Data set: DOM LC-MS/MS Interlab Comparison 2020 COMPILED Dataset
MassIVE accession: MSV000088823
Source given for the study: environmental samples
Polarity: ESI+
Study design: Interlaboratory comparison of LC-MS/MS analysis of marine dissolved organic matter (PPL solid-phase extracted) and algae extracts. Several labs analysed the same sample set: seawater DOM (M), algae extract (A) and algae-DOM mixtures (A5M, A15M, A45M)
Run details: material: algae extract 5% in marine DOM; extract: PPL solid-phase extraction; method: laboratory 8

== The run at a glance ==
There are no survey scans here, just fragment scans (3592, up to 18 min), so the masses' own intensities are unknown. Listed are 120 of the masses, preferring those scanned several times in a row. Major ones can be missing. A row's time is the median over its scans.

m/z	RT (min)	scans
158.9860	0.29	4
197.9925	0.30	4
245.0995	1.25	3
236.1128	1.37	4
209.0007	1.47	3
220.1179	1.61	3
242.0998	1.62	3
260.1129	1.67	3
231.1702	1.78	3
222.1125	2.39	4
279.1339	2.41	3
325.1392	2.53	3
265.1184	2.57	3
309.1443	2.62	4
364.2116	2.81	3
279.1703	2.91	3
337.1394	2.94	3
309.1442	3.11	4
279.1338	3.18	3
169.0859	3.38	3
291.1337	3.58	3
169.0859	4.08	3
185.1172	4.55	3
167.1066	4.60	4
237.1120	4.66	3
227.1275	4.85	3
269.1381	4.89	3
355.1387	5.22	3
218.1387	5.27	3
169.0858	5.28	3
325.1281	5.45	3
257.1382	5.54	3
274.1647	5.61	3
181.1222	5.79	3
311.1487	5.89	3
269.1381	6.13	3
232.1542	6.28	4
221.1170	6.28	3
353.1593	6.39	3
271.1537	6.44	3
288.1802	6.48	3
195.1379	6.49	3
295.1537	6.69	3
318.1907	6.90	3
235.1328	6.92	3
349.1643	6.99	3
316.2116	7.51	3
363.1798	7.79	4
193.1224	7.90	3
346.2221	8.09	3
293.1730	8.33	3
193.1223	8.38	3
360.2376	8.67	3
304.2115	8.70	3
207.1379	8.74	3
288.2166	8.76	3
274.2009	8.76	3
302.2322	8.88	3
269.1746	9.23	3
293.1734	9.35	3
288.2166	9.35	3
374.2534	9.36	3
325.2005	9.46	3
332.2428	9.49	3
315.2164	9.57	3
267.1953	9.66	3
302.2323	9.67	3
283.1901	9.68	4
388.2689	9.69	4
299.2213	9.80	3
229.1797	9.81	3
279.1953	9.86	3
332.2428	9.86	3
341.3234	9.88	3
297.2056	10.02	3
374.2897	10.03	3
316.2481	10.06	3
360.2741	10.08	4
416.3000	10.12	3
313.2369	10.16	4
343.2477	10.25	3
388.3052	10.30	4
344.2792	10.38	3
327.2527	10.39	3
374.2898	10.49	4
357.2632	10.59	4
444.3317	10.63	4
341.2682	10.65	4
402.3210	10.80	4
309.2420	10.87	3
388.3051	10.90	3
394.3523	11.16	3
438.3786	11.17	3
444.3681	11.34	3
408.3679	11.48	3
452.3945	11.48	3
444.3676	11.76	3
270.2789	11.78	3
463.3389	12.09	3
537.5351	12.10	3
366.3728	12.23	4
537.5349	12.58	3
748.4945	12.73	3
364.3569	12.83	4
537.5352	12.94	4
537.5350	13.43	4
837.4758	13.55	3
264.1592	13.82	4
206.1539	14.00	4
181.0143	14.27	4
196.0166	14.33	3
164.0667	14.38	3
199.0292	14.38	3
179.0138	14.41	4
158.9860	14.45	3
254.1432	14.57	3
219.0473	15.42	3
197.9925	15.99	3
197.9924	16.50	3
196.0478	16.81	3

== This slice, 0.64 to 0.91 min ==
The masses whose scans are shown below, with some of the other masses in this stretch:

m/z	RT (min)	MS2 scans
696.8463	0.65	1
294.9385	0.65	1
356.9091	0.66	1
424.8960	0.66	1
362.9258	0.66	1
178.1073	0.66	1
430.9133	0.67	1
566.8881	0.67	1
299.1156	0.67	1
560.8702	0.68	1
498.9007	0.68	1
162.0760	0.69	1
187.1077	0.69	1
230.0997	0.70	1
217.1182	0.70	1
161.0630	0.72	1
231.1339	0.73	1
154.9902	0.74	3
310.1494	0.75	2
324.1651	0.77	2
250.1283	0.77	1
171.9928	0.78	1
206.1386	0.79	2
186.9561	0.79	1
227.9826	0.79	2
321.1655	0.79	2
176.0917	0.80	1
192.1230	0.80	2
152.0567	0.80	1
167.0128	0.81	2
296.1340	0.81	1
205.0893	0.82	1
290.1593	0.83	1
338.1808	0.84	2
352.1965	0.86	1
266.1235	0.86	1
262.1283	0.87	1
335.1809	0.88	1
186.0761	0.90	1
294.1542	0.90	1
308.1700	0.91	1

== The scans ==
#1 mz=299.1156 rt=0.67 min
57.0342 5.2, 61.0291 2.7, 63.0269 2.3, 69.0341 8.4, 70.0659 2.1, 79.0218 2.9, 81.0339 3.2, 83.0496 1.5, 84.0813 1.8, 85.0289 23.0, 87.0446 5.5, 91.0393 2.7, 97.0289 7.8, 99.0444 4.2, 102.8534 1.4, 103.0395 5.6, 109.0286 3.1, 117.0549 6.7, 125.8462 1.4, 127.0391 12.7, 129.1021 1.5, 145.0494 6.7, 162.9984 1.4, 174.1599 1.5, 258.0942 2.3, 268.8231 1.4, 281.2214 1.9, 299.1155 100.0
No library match. Formula candidates: C11H23O7S+ 0.84. Top candidate: [M+H]+ of C11H22O7S. Assuming C11H23O7S+: assigned ions: 145.0494 C6H9O4+, 127.0391 C6H7O3+, 117.0549 C5H9O3+, 109.0286 C6H5O2+, 103.0395 C4H7O3+, 99.0444 C5H7O2+, 97.0289 C5H5O2+, 91.0393 C3H7O3+, 87.0446 C4H7O2+, 85.0289 C4H5O2+, 83.0496 C5H7O+, 81.0339 C5H5O+, 79.0218 C2H7OS+, 69.0341 C4H5O+, 63.0269 C2H7S+, 61.0291 C2H5O2+, 57.0342 C3H5O+.

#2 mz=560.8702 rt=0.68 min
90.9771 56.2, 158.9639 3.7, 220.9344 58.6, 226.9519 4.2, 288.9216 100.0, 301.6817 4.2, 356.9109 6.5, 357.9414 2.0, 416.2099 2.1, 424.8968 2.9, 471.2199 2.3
Likely inorganic or metal-containing ion.

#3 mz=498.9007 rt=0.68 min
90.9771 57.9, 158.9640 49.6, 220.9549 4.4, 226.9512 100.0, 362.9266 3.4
Likely salt cluster ion.

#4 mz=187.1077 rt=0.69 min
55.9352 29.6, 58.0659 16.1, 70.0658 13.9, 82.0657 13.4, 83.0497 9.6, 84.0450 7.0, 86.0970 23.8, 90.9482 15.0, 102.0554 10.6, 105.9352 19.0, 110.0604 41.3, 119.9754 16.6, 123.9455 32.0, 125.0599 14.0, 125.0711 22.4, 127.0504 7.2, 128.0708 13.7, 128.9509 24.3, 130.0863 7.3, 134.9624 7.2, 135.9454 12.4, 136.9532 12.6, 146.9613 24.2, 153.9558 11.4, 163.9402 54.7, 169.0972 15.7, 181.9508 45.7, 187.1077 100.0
Best ion formula, uncertain: C8H15N2O3+. This scan alone may not settle the call.

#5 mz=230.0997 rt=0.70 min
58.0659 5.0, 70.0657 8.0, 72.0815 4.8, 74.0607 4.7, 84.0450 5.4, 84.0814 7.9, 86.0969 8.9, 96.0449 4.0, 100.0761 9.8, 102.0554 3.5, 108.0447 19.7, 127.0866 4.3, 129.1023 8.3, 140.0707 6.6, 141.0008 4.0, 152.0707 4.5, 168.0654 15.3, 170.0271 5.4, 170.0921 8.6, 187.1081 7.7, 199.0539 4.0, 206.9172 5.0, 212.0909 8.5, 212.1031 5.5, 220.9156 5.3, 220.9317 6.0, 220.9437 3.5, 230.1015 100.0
Composition C8H17NNaO5+; not identified further. This ion alone may not settle the call.
Assigned peaks:
  230.1015 = precursor
  152.0707 = C8H10NO2+
  140.0707 = C7H10NO2+
  108.0447 = C6H6NO+
  102.0554 = C4H8NO2+
  100.0761 = C5H10NO+
  96.0449 = C5H6NO+
  86.0969 = C5H12N+
  84.0814 = C5H10N+
  84.0450 = C4H6NO+
  74.0607 = C3H8NO+
  72.0815 = C4H10N+
  70.0657 = C4H8N+
  58.0659 = C3H8N+

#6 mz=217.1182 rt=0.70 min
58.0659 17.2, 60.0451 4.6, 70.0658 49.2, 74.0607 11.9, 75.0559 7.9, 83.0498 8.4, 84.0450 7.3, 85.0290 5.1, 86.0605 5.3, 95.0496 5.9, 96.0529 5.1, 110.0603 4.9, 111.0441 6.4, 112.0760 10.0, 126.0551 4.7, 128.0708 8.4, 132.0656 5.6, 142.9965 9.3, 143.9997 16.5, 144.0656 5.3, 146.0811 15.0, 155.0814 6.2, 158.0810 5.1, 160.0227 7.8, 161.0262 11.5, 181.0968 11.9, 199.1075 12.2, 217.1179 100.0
Ion C9H17N2O4+, likely [M+H]+ of C9H16N2O4; structure open. Likely class: Carboxylic acids and derivatives.
Assigned peaks:
  217.1179 = precursor
  199.1075 = C9H15N2O3+ loss of H2O
  181.0968 = C9H13N2O2+ loss of 2 H2O
  158.0810 = C7H12NO3+ loss of C2H5NO
  155.0814 = C7H11N2O2+ loss of C2H6O2
  146.0811 = C6H12NO3+ loss of C3H5NO
  144.0656 = C6H10NO3+ loss of C3H7NO
  132.0656 = C5H10NO3+ loss of C4H7NO
  128.0708 = C6H10NO2+ loss of C3H7NO2
  126.0551 = C6H8NO2+ loss of C3H9NO2
  112.0760 = C6H10NO+
  111.0441 = C6H7O2+
  110.0603 = C6H8NO+
  95.0496 = C6H7O+
  86.0605 = C4H8NO+
  85.0290 = C4H5O2+
  84.0450 = C4H6NO+
  83.0498 = C5H7O+
  75.0559 = C2H7N2O+
  74.0607 = C3H8NO+
  70.0658 = C4H8N+
  60.0451 = C2H6NO+
  58.0659 = C3H8N+

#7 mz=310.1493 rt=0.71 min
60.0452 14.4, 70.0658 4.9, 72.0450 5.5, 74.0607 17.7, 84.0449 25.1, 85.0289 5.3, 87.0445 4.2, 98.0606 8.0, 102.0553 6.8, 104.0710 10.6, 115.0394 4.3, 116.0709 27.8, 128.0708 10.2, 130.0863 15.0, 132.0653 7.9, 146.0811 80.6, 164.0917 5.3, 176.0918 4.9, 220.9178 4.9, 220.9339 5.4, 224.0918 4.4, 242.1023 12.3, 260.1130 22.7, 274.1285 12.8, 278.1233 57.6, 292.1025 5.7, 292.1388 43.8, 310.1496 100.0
Composition C12H24NO8+; not identified further. This scan alone may not settle the call.
Assigned peaks:
  310.1496 = precursor
  292.1388 = C12H22NO7+ loss of H2O
  278.1233 = C11H20NO7+ loss of CH4O
  274.1285 = C12H20NO6+ loss of 2 H2O
  260.1130 = C11H18NO6+
  242.1023 = C11H16NO5+
  224.0918 = C11H14NO4+
  176.0918 = C7H14NO4+
  164.0917 = C6H14NO4+
  146.0811 = C6H12NO3+
  132.0653 = C5H10NO3+
  130.0863 = C6H12NO2+
  128.0708 = C6H10NO2+
  116.0709 = C5H10NO2+
  115.0394 = C5H7O3+
  104.0710 = C4H10NO2+
  102.0553 = C4H8NO2+
  98.0606 = C5H8NO+
  87.0445 = C4H7O2+
  85.0289 = C4H5O2+
  84.0449 = C4H6NO+
  74.0607 = C3H8NO+
  72.0450 = C3H6NO+
  70.0658 = C4H8N+
  60.0452 = C2H6NO+

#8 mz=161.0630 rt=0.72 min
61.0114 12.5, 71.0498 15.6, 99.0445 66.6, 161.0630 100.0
Best ion formula, uncertain: C7H13O2S+.
Possible structures for C7H13O2S [M]+ (probability):
  [(E)-4-methoxy-4-oxobut-2-enyl]-dimethylsulfanium, COC(=O)C=CC[S+](C)C (10%)
  C=C(C[S+](C)C)C(=O)OC (in silico) (5%)
  CC(=O)C(=O)CC[S+](C)C (in silico) (4%)
  not listed (81%)
Assigned peaks:
  161.0630 = precursor
  99.0445 = C5H7O2+ loss of C2H6S
  71.0498 = C4H7O+ loss of C3H6OS
  61.0114 = C2H5S+

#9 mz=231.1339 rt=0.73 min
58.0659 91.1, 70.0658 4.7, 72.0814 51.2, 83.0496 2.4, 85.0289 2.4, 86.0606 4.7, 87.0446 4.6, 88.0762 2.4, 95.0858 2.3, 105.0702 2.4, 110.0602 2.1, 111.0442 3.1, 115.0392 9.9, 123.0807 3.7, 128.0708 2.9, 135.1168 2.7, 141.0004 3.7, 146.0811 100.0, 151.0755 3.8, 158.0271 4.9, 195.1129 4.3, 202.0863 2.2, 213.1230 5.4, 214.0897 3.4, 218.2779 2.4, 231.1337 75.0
Composition C10H19N2O4+; not identified further.
Assigned peaks:
  231.1337 = precursor
  213.1230 = C10H17N2O3+ loss of H2O
  195.1129 = C10H15N2O2+ loss of 2 H2O
  146.0811 = C6H12NO3+ loss of C4H7NO
  115.0392 = C5H7O3+
  87.0446 = C4H7O2+
  86.0606 = C4H8NO+
  72.0814 = C4H10N+
  70.0658 = C4H8N+
  58.0659 = C3H8N+

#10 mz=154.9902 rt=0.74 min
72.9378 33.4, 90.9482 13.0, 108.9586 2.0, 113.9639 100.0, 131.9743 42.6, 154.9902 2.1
Likely inorganic or metal-containing ion.

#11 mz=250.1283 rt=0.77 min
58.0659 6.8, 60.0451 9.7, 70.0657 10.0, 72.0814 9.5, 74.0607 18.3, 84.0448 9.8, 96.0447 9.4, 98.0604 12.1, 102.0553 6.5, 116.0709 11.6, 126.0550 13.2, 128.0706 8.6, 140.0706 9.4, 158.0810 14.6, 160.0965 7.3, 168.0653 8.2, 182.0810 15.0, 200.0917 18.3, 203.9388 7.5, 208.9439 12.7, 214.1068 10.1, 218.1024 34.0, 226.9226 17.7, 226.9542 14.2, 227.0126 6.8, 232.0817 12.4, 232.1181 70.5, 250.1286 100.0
Ion C10H20NO6+, likely [M+H]+ of C10H19NO6; structure open.
Possible structures for C10H19NO6 [M+H]+ (probability):
  COC1OC(CO)C(O)C(OC)C1NC(C)=O (6%)
  CCC(=O)NC1C(OC)OC(CO)C(O)C1O (4%)
  not listed (90%)
Assigned peaks:
  250.1286 = precursor
  232.1181 = C10H18NO5+ loss of H2O
  218.1024 = C9H16NO5+ loss of CH4O
  214.1068 = C10H16NO4+ loss of 2 H2O
  200.0917 = C9H14NO4+
  182.0810 = C9H12NO3+
  168.0653 = C8H10NO3+
  160.0965 = C7H14NO3+ loss of C3H6O3
  158.0810 = C7H12NO3+ loss of C3H8O3
  140.0706 = C7H10NO2+
  128.0706 = C6H10NO2+
  126.0550 = C6H8NO2+
  116.0709 = C5H10NO2+
  102.0553 = C4H8NO2+
  98.0604 = C5H8NO+
  96.0447 = C5H6NO+
  84.0448 = C4H6NO+
  74.0607 = C3H8NO+
  72.0814 = C4H10N+
  70.0657 = C4H8N+
  60.0451 = C2H6NO+
  58.0659 = C3H8N+

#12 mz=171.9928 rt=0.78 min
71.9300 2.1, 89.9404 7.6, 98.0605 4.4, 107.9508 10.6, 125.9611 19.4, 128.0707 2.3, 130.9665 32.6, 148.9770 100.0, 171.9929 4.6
Likely inorganic or metal-containing ion.

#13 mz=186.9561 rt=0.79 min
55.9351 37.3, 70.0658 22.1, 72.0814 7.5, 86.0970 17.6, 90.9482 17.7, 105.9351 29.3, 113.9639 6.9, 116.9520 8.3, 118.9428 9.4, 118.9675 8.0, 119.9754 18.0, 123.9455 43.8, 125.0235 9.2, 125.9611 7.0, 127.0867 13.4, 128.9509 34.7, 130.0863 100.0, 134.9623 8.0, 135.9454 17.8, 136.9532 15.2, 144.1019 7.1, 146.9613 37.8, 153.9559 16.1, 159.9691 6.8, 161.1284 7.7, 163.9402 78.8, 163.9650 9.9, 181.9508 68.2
Likely inorganic or metal-containing ion.

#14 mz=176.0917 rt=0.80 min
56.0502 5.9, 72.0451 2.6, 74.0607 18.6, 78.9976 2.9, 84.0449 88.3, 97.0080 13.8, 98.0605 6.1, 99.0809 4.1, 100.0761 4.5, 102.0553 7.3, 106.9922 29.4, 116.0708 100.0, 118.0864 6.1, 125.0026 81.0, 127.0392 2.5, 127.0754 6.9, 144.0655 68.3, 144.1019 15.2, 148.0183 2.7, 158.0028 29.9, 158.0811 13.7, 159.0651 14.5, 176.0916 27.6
Ion C7H14NO4+, likely [M+H]+ of C7H13NO4; structure open. Likely class: Carboxylic acids and derivatives.
Possible structures for C7H13NO4 [M+H]+ (probability):
  dimethyl 2-aminopentanedioate, COC(=O)CCC(N)C(=O)OC (39%)
  Poly(gamma-ethyl L-glutamate), CCOC(=O)CCC(N)C(=O)O (4%)
  not listed (57%)
Assigned peaks:
  176.0916 = precursor
  159.0651 = C7H11O4+ loss of NH3
  158.0811 = C7H12NO3+ loss of H2O
  144.0655 = C6H10NO3+ loss of CH4O
  118.0864 = C5H12NO2+ loss of C2H2O2
  116.0708 = C5H10NO2+ loss of C2H4O2
  102.0553 = C4H8NO2+ loss of C3H6O2
  100.0761 = C5H10NO+ loss of C2H4O3
  99.0809 = C6H11O+ loss of CH3NO3
  98.0605 = C5H8NO+ loss of C2H6O3
  84.0449 = C4H6NO+ loss of C3H8O3
  74.0607 = C3H8NO+
  56.0502 = C3H6N+

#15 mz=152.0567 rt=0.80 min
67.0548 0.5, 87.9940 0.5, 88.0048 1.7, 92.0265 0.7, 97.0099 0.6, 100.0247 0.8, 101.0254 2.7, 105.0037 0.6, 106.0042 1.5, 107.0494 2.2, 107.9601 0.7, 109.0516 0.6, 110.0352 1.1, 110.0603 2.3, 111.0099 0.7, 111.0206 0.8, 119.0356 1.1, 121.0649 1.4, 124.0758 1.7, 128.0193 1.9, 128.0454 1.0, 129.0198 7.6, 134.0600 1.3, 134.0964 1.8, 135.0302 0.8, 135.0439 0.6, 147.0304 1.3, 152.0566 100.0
Composition C5H6N5O+; not identified further.

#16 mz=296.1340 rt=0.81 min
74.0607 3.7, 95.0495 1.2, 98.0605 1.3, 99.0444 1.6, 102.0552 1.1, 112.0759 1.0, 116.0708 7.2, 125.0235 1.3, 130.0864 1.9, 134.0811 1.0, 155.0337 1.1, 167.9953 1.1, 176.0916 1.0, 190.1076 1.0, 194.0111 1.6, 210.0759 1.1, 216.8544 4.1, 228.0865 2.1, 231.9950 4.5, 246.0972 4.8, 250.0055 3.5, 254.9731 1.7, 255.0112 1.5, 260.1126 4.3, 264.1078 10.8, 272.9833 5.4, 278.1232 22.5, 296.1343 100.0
Ion C11H22NO8+, likely [M+H]+ of C11H21NO8; structure open.
Assigned peaks:
  296.1343 = precursor
  278.1232 = C11H20NO7+ loss of H2O
  264.1078 = C10H18NO7+ loss of CH4O
  260.1126 = C11H18NO6+ loss of 2 H2O
  246.0972 = C10H16NO6+
  228.0865 = C10H14NO5+
  210.0759 = C10H12NO4+
  190.1076 = C8H16NO4+
  176.0916 = C7H14NO4+
  155.0337 = C7H7O4+
  134.0811 = C5H12NO3+
  130.0864 = C6H12NO2+
  125.0235 = C6H5O3+
  116.0708 = C5H10NO2+
  112.0759 = C6H10NO+
  102.0552 = C4H8NO2+
  99.0444 = C5H7O2+
  98.0605 = C5H8NO+
  95.0495 = C6H7O+
  74.0607 = C3H8NO+

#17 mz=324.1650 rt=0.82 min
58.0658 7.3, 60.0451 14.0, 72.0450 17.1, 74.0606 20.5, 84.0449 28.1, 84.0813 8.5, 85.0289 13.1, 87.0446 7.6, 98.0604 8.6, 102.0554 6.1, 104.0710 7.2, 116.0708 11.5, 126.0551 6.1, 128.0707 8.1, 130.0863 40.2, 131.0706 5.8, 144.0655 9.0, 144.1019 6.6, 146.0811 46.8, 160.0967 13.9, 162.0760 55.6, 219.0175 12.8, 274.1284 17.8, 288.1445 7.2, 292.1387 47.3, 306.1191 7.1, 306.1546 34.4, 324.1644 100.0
Ion C13H26NO8+, likely [M+H]+ of C13H25NO8; structure open. Likely class: Organooxygen compounds.
Assigned peaks:
  324.1644 = precursor
  306.1546 = C13H24NO7+ loss of H2O
  292.1387 = C12H22NO7+ loss of CH4O
  288.1445 = C13H22NO6+ loss of 2 H2O
  274.1284 = C12H20NO6+
  162.0760 = C6H12NO4+
  160.0967 = C7H14NO3+
  146.0811 = C6H12NO3+
  144.1019 = C7H14NO2+
  144.0655 = C6H10NO3+
  131.0706 = C6H11O3+
  130.0863 = C6H12NO2+
  128.0707 = C6H10NO2+
  126.0551 = C6H8NO2+
  116.0708 = C5H10NO2+
  104.0710 = C4H10NO2+
  102.0554 = C4H8NO2+
  98.0604 = C5H8NO+
  87.0446 = C4H7O2+
  85.0289 = C4H5O2+
  84.0813 = C5H10N+
  84.0449 = C4H6NO+
  74.0606 = C3H8NO+
  72.0450 = C3H6NO+
  60.0451 = C2H6NO+
  58.0658 = C3H8N+

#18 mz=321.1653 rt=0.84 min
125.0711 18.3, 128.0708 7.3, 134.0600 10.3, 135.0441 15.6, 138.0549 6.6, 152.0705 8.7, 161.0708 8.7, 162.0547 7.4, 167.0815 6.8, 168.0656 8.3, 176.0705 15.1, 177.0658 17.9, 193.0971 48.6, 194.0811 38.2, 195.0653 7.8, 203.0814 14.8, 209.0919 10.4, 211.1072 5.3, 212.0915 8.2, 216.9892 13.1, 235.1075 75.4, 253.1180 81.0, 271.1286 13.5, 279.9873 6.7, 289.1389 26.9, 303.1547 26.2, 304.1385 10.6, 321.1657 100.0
Ion C13H25N2O7+, likely [M+H]+ of C13H24N2O7; structure open.
Assigned peaks:
  321.1657 = precursor
  303.1547 = C13H23N2O6+ loss of H2O
  289.1389 = C12H21N2O6+ loss of CH4O
  271.1286 = C12H19N2O5+
  253.1180 = C12H17N2O4+
  235.1075 = C12H15N2O3+
  212.0915 = C10H14NO4+
  211.1072 = C10H15N2O3+
  209.0919 = C10H13N2O3+
  203.0814 = C11H11N2O2+
  195.0653 = C10H11O4+
  194.0811 = C10H12NO3+
  193.0971 = C10H13N2O2+
  176.0705 = C10H10NO2+
  168.0656 = C8H10NO3+
  167.0815 = C8H11N2O2+
  162.0547 = C9H8NO2+
  161.0708 = C9H9N2O+
  152.0705 = C8H10NO2+
  138.0549 = C7H8NO2+
  135.0441 = C8H7O2+
  134.0600 = C8H8NO+
  128.0708 = C6H10NO2+
  125.0711 = C6H9N2O+

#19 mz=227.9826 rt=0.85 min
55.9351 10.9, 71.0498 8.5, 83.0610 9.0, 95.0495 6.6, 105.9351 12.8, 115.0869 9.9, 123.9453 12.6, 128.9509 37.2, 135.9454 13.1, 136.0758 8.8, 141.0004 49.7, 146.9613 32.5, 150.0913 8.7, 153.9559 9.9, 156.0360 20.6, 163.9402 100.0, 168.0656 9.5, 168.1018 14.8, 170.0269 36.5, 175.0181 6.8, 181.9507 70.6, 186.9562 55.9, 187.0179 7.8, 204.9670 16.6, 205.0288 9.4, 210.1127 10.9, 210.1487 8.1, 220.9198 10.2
Likely inorganic or metal-containing ion.

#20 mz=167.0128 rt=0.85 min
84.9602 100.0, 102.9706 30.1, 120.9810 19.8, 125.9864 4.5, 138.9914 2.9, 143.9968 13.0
Likely inorganic or metal-containing ion.

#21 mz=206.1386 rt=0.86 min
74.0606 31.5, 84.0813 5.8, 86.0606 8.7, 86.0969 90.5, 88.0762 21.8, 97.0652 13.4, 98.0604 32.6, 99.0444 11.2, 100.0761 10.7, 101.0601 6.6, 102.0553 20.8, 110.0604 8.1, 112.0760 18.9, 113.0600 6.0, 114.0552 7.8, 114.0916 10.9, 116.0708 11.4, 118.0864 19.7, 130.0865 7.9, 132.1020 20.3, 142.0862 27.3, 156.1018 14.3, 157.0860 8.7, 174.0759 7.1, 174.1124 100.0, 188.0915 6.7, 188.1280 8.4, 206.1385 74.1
Composition C9H20NO4+; not identified further.
Assigned peaks:
  206.1385 = precursor
  188.1280 = C9H18NO3+ loss of H2O
  174.1124 = C8H16NO3+ loss of CH4O
  157.0860 = C8H13O3+
  156.1018 = C8H14NO2+
  142.0862 = C7H12NO2+
  132.1020 = C6H14NO2+ loss of C3H6O2
  130.0865 = C6H12NO2+ loss of C3H8O2
  118.0864 = C5H12NO2+ loss of C4H8O2
  116.0708 = C5H10NO2+ loss of C4H10O2
  114.0916 = C6H12NO+ loss of C3H8O3
  113.0600 = C6H9O2+
  112.0760 = C6H10NO+
  110.0604 = C6H8NO+
  102.0553 = C4H8NO2+
  101.0601 = C5H9O2+
  100.0761 = C5H10NO+
  99.0444 = C5H7O2+
  98.0604 = C5H8NO+
  97.0652 = C6H9O+
  88.0762 = C4H10NO+
  86.0969 = C5H12N+
  86.0606 = C4H8NO+
  84.0813 = C5H10N+
  74.0606 = C3H8NO+

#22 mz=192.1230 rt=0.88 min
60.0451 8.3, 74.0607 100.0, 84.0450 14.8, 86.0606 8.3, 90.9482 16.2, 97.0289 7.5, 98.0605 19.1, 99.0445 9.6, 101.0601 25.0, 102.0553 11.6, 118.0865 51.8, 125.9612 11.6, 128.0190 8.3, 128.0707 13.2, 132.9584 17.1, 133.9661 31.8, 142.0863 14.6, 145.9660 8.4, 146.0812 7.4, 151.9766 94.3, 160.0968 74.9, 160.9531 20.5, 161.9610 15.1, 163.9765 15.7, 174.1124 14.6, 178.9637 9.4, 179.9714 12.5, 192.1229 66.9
Ion C8H18NO4+, likely [M+H]+ of C8H17NO4; structure open.
Possible structures for C8H17NO4 [M+H]+ (probability):
  N-(2,2-dimethoxyethyl)-4-hydroxybutanamide, COC(CNC(=O)CCCO)OC (10%)
  5-amino-4,6-dimethoxy-2-methyloxan-3-ol, COC1OC(C)C(O)C(OC)C1N (5%)
  not listed (85%)
Assigned peaks:
  192.1229 = precursor
  174.1124 = C8H16NO3+ loss of H2O
  160.0968 = C7H14NO3+ loss of CH4O
  146.0812 = C6H12NO3+ loss of C2H6O
  142.0863 = C7H12NO2+
  128.0707 = C6H10NO2+
  118.0865 = C5H12NO2+ loss of C3H6O2
  102.0553 = C4H8NO2+ loss of C4H10O2
  101.0601 = C5H9O2+ loss of C3H9NO2
  99.0445 = C5H7O2+
  98.0605 = C5H8NO+
  97.0289 = C5H5O2+
  86.0606 = C4H8NO+
  84.0450 = C4H6NO+
  74.0607 = C3H8NO+
  60.0451 = C2H6NO+

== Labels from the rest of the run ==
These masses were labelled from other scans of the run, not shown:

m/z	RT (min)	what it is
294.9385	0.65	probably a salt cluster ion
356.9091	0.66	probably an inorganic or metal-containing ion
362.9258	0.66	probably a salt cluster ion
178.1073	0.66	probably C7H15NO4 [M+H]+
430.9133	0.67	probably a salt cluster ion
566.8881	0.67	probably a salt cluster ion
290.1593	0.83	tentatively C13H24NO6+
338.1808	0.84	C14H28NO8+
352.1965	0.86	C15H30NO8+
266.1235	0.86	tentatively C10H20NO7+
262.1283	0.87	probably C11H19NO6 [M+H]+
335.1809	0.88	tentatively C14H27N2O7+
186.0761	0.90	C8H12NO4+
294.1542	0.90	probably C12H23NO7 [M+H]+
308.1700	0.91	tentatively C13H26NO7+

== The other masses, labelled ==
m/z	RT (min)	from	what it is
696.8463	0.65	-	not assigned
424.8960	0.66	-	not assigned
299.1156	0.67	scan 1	not assigned
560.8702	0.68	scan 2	probably an inorganic or metal-containing ion
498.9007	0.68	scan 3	probably a salt cluster ion
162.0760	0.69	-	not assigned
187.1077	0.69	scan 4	tentatively C8H15N2O3+
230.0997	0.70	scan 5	probably C8H17NNaO5+
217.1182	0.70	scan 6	probably C9H16N2O4 [M+H]+
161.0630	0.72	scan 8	tentatively C7H13O2S+
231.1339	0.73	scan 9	C10H19N2O4+
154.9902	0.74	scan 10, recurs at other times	probably an inorganic or metal-containing ion (perhaps background, or a peak's tail)
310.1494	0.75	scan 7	probably C12H24NO8+
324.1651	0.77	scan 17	probably C13H25NO8 [M+H]+
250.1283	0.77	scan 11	probably C10H19NO6 [M+H]+
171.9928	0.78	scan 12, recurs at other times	probably an inorganic or metal-containing ion (perhaps background, or a peak's tail)
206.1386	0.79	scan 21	C9H20NO4+
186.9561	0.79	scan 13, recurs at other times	probably an inorganic or metal-containing ion (perhaps background, or a peak's tail)
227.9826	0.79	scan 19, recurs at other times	probably an inorganic or metal-containing ion (perhaps background, or a peak's tail)
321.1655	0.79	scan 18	probably C13H24N2O7 [M+H]+
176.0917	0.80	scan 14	probably C7H13NO4 [M+H]+
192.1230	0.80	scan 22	probably C8H17NO4 [M+H]+
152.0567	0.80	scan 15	probably C5H6N5O+
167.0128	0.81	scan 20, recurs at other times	probably an inorganic or metal-containing ion (perhaps background, or a peak's tail)
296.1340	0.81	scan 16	probably C11H21NO8 [M+H]+
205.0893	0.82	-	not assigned